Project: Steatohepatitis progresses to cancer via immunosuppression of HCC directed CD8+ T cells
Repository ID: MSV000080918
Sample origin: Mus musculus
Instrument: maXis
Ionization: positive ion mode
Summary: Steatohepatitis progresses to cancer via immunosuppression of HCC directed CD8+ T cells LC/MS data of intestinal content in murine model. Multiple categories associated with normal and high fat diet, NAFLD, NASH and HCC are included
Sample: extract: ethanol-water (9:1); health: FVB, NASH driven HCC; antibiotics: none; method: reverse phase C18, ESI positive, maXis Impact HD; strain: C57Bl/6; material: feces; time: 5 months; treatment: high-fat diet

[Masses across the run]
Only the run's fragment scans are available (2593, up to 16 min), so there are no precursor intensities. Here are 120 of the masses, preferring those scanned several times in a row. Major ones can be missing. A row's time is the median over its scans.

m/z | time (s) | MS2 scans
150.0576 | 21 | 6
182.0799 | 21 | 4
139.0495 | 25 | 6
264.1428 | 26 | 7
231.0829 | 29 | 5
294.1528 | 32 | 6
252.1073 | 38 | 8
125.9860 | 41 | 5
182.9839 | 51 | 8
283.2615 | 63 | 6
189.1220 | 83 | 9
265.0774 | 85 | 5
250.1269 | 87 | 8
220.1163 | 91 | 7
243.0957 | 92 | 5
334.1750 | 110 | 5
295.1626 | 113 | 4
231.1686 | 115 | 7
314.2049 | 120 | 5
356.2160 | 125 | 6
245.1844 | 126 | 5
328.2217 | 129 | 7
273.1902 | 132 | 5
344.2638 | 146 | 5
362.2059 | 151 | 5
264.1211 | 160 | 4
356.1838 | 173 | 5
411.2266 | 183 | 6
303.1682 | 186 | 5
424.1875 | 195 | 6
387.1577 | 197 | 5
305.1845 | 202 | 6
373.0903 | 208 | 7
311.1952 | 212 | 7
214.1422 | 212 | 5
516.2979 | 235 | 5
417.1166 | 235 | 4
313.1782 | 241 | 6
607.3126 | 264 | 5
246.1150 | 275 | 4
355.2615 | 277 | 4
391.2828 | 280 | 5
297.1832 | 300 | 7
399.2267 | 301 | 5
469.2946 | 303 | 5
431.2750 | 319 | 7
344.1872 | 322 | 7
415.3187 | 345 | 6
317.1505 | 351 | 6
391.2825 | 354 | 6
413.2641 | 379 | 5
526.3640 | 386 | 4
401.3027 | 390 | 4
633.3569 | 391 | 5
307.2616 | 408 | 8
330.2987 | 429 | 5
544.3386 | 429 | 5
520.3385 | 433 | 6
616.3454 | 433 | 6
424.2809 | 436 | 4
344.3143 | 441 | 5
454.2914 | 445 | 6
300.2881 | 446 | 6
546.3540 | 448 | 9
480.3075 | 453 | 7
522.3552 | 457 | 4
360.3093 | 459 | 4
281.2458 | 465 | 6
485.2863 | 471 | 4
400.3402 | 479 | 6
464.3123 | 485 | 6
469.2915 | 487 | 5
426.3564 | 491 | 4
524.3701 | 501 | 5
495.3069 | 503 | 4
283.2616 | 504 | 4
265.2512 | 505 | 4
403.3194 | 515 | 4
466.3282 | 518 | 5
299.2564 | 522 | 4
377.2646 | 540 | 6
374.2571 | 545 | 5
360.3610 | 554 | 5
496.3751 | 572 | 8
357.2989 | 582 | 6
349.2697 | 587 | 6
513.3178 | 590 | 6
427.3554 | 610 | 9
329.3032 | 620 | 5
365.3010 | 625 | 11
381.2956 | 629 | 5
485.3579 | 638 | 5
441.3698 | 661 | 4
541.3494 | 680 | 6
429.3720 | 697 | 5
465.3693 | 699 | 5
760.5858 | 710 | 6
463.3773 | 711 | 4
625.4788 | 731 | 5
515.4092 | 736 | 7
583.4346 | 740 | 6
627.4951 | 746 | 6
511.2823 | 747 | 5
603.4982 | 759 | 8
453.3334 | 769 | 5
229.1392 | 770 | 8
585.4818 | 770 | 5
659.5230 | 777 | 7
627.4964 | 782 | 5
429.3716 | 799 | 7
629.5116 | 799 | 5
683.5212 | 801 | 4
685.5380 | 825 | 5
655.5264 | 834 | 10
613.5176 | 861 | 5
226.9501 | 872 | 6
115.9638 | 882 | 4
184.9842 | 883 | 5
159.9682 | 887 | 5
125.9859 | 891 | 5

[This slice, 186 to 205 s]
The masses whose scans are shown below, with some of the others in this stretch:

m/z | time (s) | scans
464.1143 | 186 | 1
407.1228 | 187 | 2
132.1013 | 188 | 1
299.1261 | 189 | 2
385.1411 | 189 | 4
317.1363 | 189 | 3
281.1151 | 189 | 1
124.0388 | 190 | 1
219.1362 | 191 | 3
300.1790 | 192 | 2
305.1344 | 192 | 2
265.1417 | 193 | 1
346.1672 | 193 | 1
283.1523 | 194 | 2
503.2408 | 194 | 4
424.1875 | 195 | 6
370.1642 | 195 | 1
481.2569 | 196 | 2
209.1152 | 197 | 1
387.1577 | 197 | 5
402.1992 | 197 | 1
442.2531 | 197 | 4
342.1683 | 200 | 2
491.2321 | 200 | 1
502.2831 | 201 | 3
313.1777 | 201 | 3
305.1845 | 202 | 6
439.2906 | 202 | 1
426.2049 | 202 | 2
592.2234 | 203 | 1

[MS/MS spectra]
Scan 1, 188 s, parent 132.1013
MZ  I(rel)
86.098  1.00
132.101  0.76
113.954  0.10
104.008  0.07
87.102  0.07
Ion formula C6H14NO2+; adduct and structure open.

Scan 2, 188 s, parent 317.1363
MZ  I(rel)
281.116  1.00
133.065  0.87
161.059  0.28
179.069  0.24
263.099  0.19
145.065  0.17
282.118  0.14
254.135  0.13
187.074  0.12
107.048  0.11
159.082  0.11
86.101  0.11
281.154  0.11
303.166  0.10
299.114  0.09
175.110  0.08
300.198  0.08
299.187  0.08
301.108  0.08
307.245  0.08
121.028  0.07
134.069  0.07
Tentative composition C18H21O5+.
Fragment ions:
  301.108: C17H17O5+ (CH4 lost)
  281.116: C18H17O3+ (2 H2O lost)
  187.074: C12H11O2+
  179.069: C10H11O3+
  175.110: C12H15O+
  161.059: C10H9O2+
  145.065: C10H9O+
  133.065: C9H9O+
  121.028: C7H5O2+
  107.048: C7H7O+

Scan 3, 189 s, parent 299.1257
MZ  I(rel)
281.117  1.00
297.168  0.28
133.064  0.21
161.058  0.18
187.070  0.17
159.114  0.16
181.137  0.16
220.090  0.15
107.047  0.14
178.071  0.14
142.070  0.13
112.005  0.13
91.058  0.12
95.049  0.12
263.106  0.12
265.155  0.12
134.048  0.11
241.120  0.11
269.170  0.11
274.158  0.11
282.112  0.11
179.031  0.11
Tentative composition C18H19O4+.

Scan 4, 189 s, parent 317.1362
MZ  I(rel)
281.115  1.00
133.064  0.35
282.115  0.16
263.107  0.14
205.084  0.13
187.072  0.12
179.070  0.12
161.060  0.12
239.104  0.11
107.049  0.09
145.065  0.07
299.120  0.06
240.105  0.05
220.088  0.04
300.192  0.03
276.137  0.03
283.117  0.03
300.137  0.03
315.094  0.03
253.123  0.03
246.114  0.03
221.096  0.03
Ion C18H21O5+, likely [M+H]+ of C18H20O5; structure open.
Fragment ions:
  281.115: C18H17O3+ (2 H2O lost)
  263.107: C18H15O2+ (3 H2O lost)
  239.104: C16H15O2+ (C2H6O3 lost)
  205.084: C12H13O3+
  187.072: C12H11O2+
  179.070: C10H11O3+
  161.060: C10H9O2+
  145.065: C10H9O+
  133.064: C9H9O+
  107.049: C7H7O+

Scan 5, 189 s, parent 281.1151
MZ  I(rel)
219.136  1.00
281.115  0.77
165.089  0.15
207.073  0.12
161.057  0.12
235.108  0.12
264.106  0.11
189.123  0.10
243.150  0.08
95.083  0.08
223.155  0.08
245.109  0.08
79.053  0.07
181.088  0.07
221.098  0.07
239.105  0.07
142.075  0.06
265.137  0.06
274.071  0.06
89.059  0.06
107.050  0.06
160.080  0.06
Tentative composition C18H17O3+. A better scan would help confirm this. Much of the strong signal is not assigned to this ion.

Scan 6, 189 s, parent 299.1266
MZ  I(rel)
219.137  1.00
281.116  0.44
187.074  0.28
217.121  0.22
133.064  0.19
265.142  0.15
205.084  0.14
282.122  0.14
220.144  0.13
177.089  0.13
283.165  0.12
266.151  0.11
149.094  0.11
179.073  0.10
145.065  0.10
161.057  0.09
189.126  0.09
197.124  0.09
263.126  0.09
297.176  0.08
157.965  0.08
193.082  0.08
Appears at about the same time as scan 4, and the two masses fit one molecule, C18H20O5, as [M+H]+ there and [M+H-H2O]+ here. The ion is then C18H19O4+.
Chance of each structure for C18H18O4 [M+H]+:
  Enterolactone, O=C1OCC(Cc2cccc(O)c2)C1Cc1cccc(O)c1 (10%)
  other (90%)
Fragment ions:
  281.116: C18H17O3+ (H2O lost)
  217.121: C14H17O2+ (C4H2O2 lost)
  205.084: C12H13O3+ (C6H6O lost)
  187.074: C12H11O2+
  177.089: C11H13O2+
  161.057: C10H9O2+
  149.094: C10H13O+
  145.065: C10H9O+
  133.064: C9H9O+

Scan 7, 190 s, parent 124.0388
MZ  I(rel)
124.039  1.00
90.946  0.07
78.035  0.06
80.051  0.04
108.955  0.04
Tentative composition C6H6NO2+.

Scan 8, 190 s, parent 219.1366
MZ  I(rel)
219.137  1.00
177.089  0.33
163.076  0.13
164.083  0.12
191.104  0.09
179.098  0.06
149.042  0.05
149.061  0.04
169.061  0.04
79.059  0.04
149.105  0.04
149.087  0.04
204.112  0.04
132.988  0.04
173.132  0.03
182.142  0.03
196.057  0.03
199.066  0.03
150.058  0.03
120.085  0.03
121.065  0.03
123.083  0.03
Ion formula C14H19O2+; adduct and structure open. A better scan would help confirm this.
Chance of each structure for C14H18O2 [M+H]+:
  2,2,7,7-tetramethyl-3,6-dihydrofuro[3,2-g][1]benzofuran, CC1(C)Cc2ccc3c(c2O1)OC(C)(C)C3 (11%)
  3,8-dimethyl-2,3,4,7,8,9-hexahydropyrano[2,3-g]chromene, CC1COc2cc3c(cc2C1)OCC(C)C3 (5%)
  2,2-dimethyl-7-(2-methylprop-2-enoxy)-3H-1-benzofuran, C=C(C)COc1cccc2c1OC(C)(C)C2 (4%)
  other (80%)
Fragment ions:
  219.137: precursor
  191.104: C12H15O2+ (C2H4 lost)
  177.089: C11H13O2+ (C3H6 lost)
  173.132: C13H17+ (CH2O2 lost)
  163.076: C10H11O2+ (C4H8 lost)
  121.065: C8H9O+ (C6H10O lost)

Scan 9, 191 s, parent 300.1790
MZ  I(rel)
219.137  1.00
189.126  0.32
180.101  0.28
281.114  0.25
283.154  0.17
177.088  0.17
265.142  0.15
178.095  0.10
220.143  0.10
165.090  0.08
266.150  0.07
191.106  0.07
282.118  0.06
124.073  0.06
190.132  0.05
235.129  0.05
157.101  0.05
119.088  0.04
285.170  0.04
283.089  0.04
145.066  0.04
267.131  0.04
Ion formula C15H26NO5+; adduct and structure open.
Fragment ions:
  283.154: C15H23O5+ (NH3 lost)
  265.142: C15H21O4+ (H2O + NH3 lost)
  235.129: C14H19O3+
  219.137: C14H19O2+
  191.106: C12H15O2+
  189.126: C13H17O+
  180.101: C10H14NO2+
  165.090: C10H13O2+
  157.101: C12H13+

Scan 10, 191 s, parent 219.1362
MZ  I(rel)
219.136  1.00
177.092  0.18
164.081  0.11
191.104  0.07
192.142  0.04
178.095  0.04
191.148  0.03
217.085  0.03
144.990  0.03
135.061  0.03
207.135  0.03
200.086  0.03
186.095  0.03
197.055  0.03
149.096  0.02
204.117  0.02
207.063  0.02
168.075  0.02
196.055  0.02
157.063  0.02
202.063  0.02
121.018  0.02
Ion formula C14H19O2+; adduct and structure open. A better scan would help confirm this.
Fragment ions:
  219.136: precursor
  191.104: C12H15O2+ (C2H4 lost)
  177.092: C11H13O2+ (C3H6 lost)
  157.063: C11H9O+
  149.096: C10H13O+ (C4H6O lost)

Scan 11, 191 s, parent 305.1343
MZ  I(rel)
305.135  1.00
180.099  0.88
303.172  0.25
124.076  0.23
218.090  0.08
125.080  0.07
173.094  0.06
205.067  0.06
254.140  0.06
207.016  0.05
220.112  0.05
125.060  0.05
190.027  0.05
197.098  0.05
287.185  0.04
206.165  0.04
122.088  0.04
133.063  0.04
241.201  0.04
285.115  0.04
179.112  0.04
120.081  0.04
Tentative composition C15H22NaO5+. Another ion of the same compound would help confirm this.
Fragment ions:
  305.135: precursor
  125.060: C7H9O2+

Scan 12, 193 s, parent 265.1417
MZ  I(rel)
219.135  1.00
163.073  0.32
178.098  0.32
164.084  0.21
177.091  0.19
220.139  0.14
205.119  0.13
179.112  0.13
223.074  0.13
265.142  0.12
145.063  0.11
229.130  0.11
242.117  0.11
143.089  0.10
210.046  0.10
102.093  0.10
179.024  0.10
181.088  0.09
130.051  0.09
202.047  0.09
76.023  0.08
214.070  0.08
Tentative composition C15H21O4+.
Fragment ions:
  265.142: precursor
  219.135: C14H19O2+ (CH2O2 lost)
  177.091: C11H13O2+ (C4H8O2 lost)
  163.073: C10H11O2+
  145.063: C10H9O+

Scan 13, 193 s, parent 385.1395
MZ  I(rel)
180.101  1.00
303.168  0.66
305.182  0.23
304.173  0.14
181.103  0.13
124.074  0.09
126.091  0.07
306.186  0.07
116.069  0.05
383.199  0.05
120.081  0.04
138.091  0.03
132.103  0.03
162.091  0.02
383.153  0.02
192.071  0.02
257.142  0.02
Mass differences fit SO3 to 305.182. By mass alone: 116.069 C5H10NO2+. No confident formula. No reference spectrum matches.

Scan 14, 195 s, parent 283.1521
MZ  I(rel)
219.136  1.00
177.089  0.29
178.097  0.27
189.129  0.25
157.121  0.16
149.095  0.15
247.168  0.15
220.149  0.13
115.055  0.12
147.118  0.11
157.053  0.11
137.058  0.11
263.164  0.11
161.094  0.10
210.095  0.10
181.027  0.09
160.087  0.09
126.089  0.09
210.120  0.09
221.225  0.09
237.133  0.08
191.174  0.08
Ion formula C15H23O5+; adduct and structure open. A better scan would help confirm this.
Fragment ions:
  219.136: C14H19O2+ (CH2O2 + H2O lost)
  177.089: C11H13O2+
  161.094: C11H13O+
  157.121: C9H17O2+
  149.095: C10H13O+
  137.058: C8H9O2+
  115.055: C9H7+

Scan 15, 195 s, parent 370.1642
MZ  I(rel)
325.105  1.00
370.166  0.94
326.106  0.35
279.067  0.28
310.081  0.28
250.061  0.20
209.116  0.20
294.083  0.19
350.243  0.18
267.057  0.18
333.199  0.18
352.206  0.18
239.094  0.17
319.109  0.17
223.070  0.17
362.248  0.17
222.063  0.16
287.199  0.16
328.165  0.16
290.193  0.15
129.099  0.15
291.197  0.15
Tentative composition C21H24NO5+. Much of the strong signal is not assigned to this ion.

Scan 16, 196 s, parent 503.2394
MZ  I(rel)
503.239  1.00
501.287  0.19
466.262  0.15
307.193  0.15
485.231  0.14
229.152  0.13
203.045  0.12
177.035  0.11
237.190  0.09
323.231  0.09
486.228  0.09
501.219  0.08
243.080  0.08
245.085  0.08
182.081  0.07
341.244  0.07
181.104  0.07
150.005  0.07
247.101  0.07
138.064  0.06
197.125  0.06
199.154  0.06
Tentative composition C26H40NaO6S+. Another ion of the same compound would help confirm this.

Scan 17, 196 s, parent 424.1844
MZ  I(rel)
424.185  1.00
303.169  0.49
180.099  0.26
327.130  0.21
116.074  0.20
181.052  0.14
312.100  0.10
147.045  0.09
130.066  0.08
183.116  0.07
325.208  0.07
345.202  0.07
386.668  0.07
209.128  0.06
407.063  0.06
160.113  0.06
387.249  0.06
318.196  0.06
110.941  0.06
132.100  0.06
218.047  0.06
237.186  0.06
Ion C21H27N3NaO5+, likely [M+Na]+ of C21H27N3O5; structure open. Another ion of the same compound would help confirm this.
Fragment ions:
  424.185: precursor
  237.186: C15H25O2+
  183.116: C14H15+
  132.100: C6H14NO2+
  130.066: C9H8N+

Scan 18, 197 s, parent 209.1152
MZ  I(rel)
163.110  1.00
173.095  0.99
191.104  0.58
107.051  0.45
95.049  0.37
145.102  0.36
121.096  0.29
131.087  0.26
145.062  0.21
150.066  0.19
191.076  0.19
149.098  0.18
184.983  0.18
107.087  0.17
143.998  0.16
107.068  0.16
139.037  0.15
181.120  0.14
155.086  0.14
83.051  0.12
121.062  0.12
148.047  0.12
Tentative composition C12H17O3+.
Fragment ions:
  191.104: C12H15O2+ (H2O lost)
  181.120: C11H17O2+ (CO lost)
  173.095: C12H13O+ (2 H2O lost)
  163.110: C11H15O+ (CH2O2 lost)
  155.086: C12H11+ (3 H2O lost)
  145.102: C11H13+ (CH2O2 + H2O lost)
  139.037: C7H7O3+ (C5H10 lost)
  107.087: C8H11+
  107.068: C4H11O3+
  95.049: C6H7O+

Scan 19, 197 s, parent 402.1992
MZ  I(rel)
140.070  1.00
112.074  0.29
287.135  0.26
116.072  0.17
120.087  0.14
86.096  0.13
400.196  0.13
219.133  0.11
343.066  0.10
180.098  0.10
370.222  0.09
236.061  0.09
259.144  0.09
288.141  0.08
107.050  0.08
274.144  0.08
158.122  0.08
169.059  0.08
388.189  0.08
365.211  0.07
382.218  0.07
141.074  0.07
Ion C21H28N3O5+, likely [M+H]+ of C21H27N3O5; structure open. A better scan would help confirm this.
Fragment ions:
  287.135: C16H19N2O3+
  274.144: C16H20NO3+
  219.133: C9H19N2O4+
  180.098: C5H14N3O4+
  169.059: C7H9N2O3+
  140.070: C7H10NO2+
  112.074: C6H10NO+
  86.096: C5H12N+

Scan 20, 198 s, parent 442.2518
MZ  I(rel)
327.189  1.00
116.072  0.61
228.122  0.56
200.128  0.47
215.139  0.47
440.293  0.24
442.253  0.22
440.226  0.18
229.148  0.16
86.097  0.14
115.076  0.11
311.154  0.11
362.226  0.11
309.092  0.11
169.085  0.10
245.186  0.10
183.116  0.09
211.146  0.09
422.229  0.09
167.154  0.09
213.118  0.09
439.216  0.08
Tentatively COC(=O)CCC(=O)NC(CC(C)C)C(=O)NC(C(=O)N1CCCC1C(=O)O)C(C)C or a related isomer (C21H35N3O7, [M+H]+). A better scan would help confirm this.
Chance of each structure for C21H35N3O7 [M+H]+:
  COC(=O)CCC(=O)NC(CC(C)C)C(=O)NC(C(=O)N1CCCC1C(=O)O)C(C)C (9%)
  CC(C)CC(NC(=O)CCCC(=O)O)C(=O)NC(C(=O)N1CCCC1C(=O)O)C(C)C (in silico) (3%)
  other (88%)
Fragment ions:
  442.253: precursor
  327.189: C16H27N2O5+
  228.122: C11H18NO4+
  211.146: C16H19+
  200.128: C10H18NO3+
  183.116: C14H15+
  169.085: C9H13O3+
  167.154: C10H19N2+
  116.072: C5H10NO2+
  115.076: C6H11O2+
  86.097: C5H12N+

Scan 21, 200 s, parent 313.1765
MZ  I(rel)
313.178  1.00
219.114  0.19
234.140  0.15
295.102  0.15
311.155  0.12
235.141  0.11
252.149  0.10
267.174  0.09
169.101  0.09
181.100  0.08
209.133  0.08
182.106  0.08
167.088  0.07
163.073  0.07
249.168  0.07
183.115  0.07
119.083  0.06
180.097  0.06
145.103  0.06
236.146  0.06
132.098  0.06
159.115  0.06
Tentative composition C20H25O3+. A better scan would help confirm this.

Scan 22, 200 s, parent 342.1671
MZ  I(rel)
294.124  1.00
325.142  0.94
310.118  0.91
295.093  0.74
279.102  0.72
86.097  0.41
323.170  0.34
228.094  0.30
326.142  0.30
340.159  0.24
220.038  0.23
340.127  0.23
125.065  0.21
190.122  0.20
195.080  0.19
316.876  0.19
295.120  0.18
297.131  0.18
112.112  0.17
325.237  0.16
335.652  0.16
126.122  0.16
Tentative composition C20H24NO4+.

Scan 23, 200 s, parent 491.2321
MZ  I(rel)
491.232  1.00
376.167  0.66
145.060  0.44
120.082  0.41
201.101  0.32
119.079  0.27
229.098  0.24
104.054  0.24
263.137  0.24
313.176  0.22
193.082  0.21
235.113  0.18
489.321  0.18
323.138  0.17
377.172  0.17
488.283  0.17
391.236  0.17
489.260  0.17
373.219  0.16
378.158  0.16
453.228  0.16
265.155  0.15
Tentative composition C24H35N4O5S+. A better scan would help confirm this.
Chance of each structure for C24H34N4O5S [M+H]+:
  CSCCC(N)C(=O)N1CCCC1C(=O)NC(Cc1ccccc1)C(=O)N1CCCC1C(=O)O (in silico) (8%)
  CSCCC(NC(=O)C1CCCN1)C(=O)NC(Cc1ccccc1)C(=O)N1CCCC1C(=O)O (in silico) (3%)
  other (89%)
Fragment ions:
  491.232: precursor
  391.236: C22H35N2O2S+ (C2N2O3 lost)
  263.137: C14H19N2O3+
  201.101: C12H13N2O+
  193.082: C6H13N2O5+
  145.060: C5H9N2O3+
  120.082: C5H14NS+
  119.079: C4H11N2O2+
  104.054: C4H10NS+

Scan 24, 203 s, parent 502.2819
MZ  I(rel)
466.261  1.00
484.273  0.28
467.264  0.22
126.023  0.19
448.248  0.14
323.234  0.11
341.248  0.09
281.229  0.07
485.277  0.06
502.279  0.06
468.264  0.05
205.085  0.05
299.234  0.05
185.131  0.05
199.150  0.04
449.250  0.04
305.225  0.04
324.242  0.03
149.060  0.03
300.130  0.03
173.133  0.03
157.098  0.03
Ion C25H44NO7S+, likely [M+H]+ of C25H43NO7S; structure open. Class: Steroids and steroid derivatives.
Chance of each structure for C25H43NO7S [M+H]+:
  CC(CC(=O)NCCS(=O)(=O)O)C1CCC2C3C(O)C(O)C4CC(O)CCC4(C)C3CCC12C (in silico) (14%)
  CC(CC(=O)NCCS(=O)(=O)O)C1CCC2C3C(O)CC4CC(O)CCC4(C)C3CC(O)C12C (6%)
  other (80%)
Fragment ions:
  502.279: precursor
  484.273: C25H42NO6S+ (H2O lost)
  466.261: C25H40NO5S+ (2 H2O lost)
  448.248: C25H38NO4S+ (3 H2O lost)
  323.234: C23H31O+
  299.234: C21H31O+
  281.229: C18H33S+
  205.085: C12H13O3+
  199.150: C12H23S+
  185.131: C14H17+
  126.023: C2H8NO3S+

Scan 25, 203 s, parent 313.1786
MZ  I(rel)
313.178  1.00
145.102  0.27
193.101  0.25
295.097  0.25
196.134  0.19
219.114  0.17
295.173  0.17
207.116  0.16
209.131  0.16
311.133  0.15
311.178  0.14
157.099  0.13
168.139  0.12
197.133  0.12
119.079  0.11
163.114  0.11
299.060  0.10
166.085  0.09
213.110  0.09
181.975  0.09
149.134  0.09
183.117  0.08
Tentative composition C20H25O3+. A better scan would help confirm this.

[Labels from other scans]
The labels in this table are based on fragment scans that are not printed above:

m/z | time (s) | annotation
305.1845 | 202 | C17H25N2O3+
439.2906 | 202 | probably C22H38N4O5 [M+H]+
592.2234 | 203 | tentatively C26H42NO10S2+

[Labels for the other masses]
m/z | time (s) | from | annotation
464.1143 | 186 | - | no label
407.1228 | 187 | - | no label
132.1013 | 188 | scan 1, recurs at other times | probably C6H14NO2+ (perhaps background, or a peak's tail)
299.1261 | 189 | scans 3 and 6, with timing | probably [M+H-H2O]+ of the molecule that gives 317.1363 (C18H20O5)
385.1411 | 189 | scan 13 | no label
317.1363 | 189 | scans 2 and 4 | probably C18H20O5 [M+H]+
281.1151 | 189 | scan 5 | tentatively C18H17O3+ (the spectrum may be mixed)
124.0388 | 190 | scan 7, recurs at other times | tentatively C6H6NO2+ (perhaps background, or a peak's tail)
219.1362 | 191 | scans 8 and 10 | probably C14H19O2+
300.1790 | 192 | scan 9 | C15H26NO5+
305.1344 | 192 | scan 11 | tentatively C15H22NaO5+
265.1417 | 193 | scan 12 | tentatively C15H21O4+
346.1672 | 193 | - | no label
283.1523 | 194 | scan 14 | probably C15H23O5+
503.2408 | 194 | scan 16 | tentatively C26H40NaO6S+
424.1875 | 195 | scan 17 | probably C21H27N3O5 [M+Na]+
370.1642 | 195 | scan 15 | tentatively C21H24NO5+ (the spectrum may be mixed)
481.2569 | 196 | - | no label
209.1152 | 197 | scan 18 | tentatively C12H17O3+
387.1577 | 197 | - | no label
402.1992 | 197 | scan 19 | probably C21H27N3O5 [M+H]+
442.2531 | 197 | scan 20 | tentatively COC(=O)CCC(=O)NC(CC(C)C)C(=O)NC(C(=O)N1CCCC1C(=O)O)C(C)C or an isomer, C21H35N3O7 [M+H]+
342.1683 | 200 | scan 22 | tentatively C20H24NO4+
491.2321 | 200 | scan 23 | tentatively C24H35N4O5S+
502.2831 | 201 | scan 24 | probably C25H43NO7S [M+H]+
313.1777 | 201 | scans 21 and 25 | tentatively C20H25O3+
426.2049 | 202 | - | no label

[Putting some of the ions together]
- At 189 s, 2 masses probably come from one molecule, C18H20O5: 317.1363 [M+H]+ and 299.1261 [M+H-H2O]+.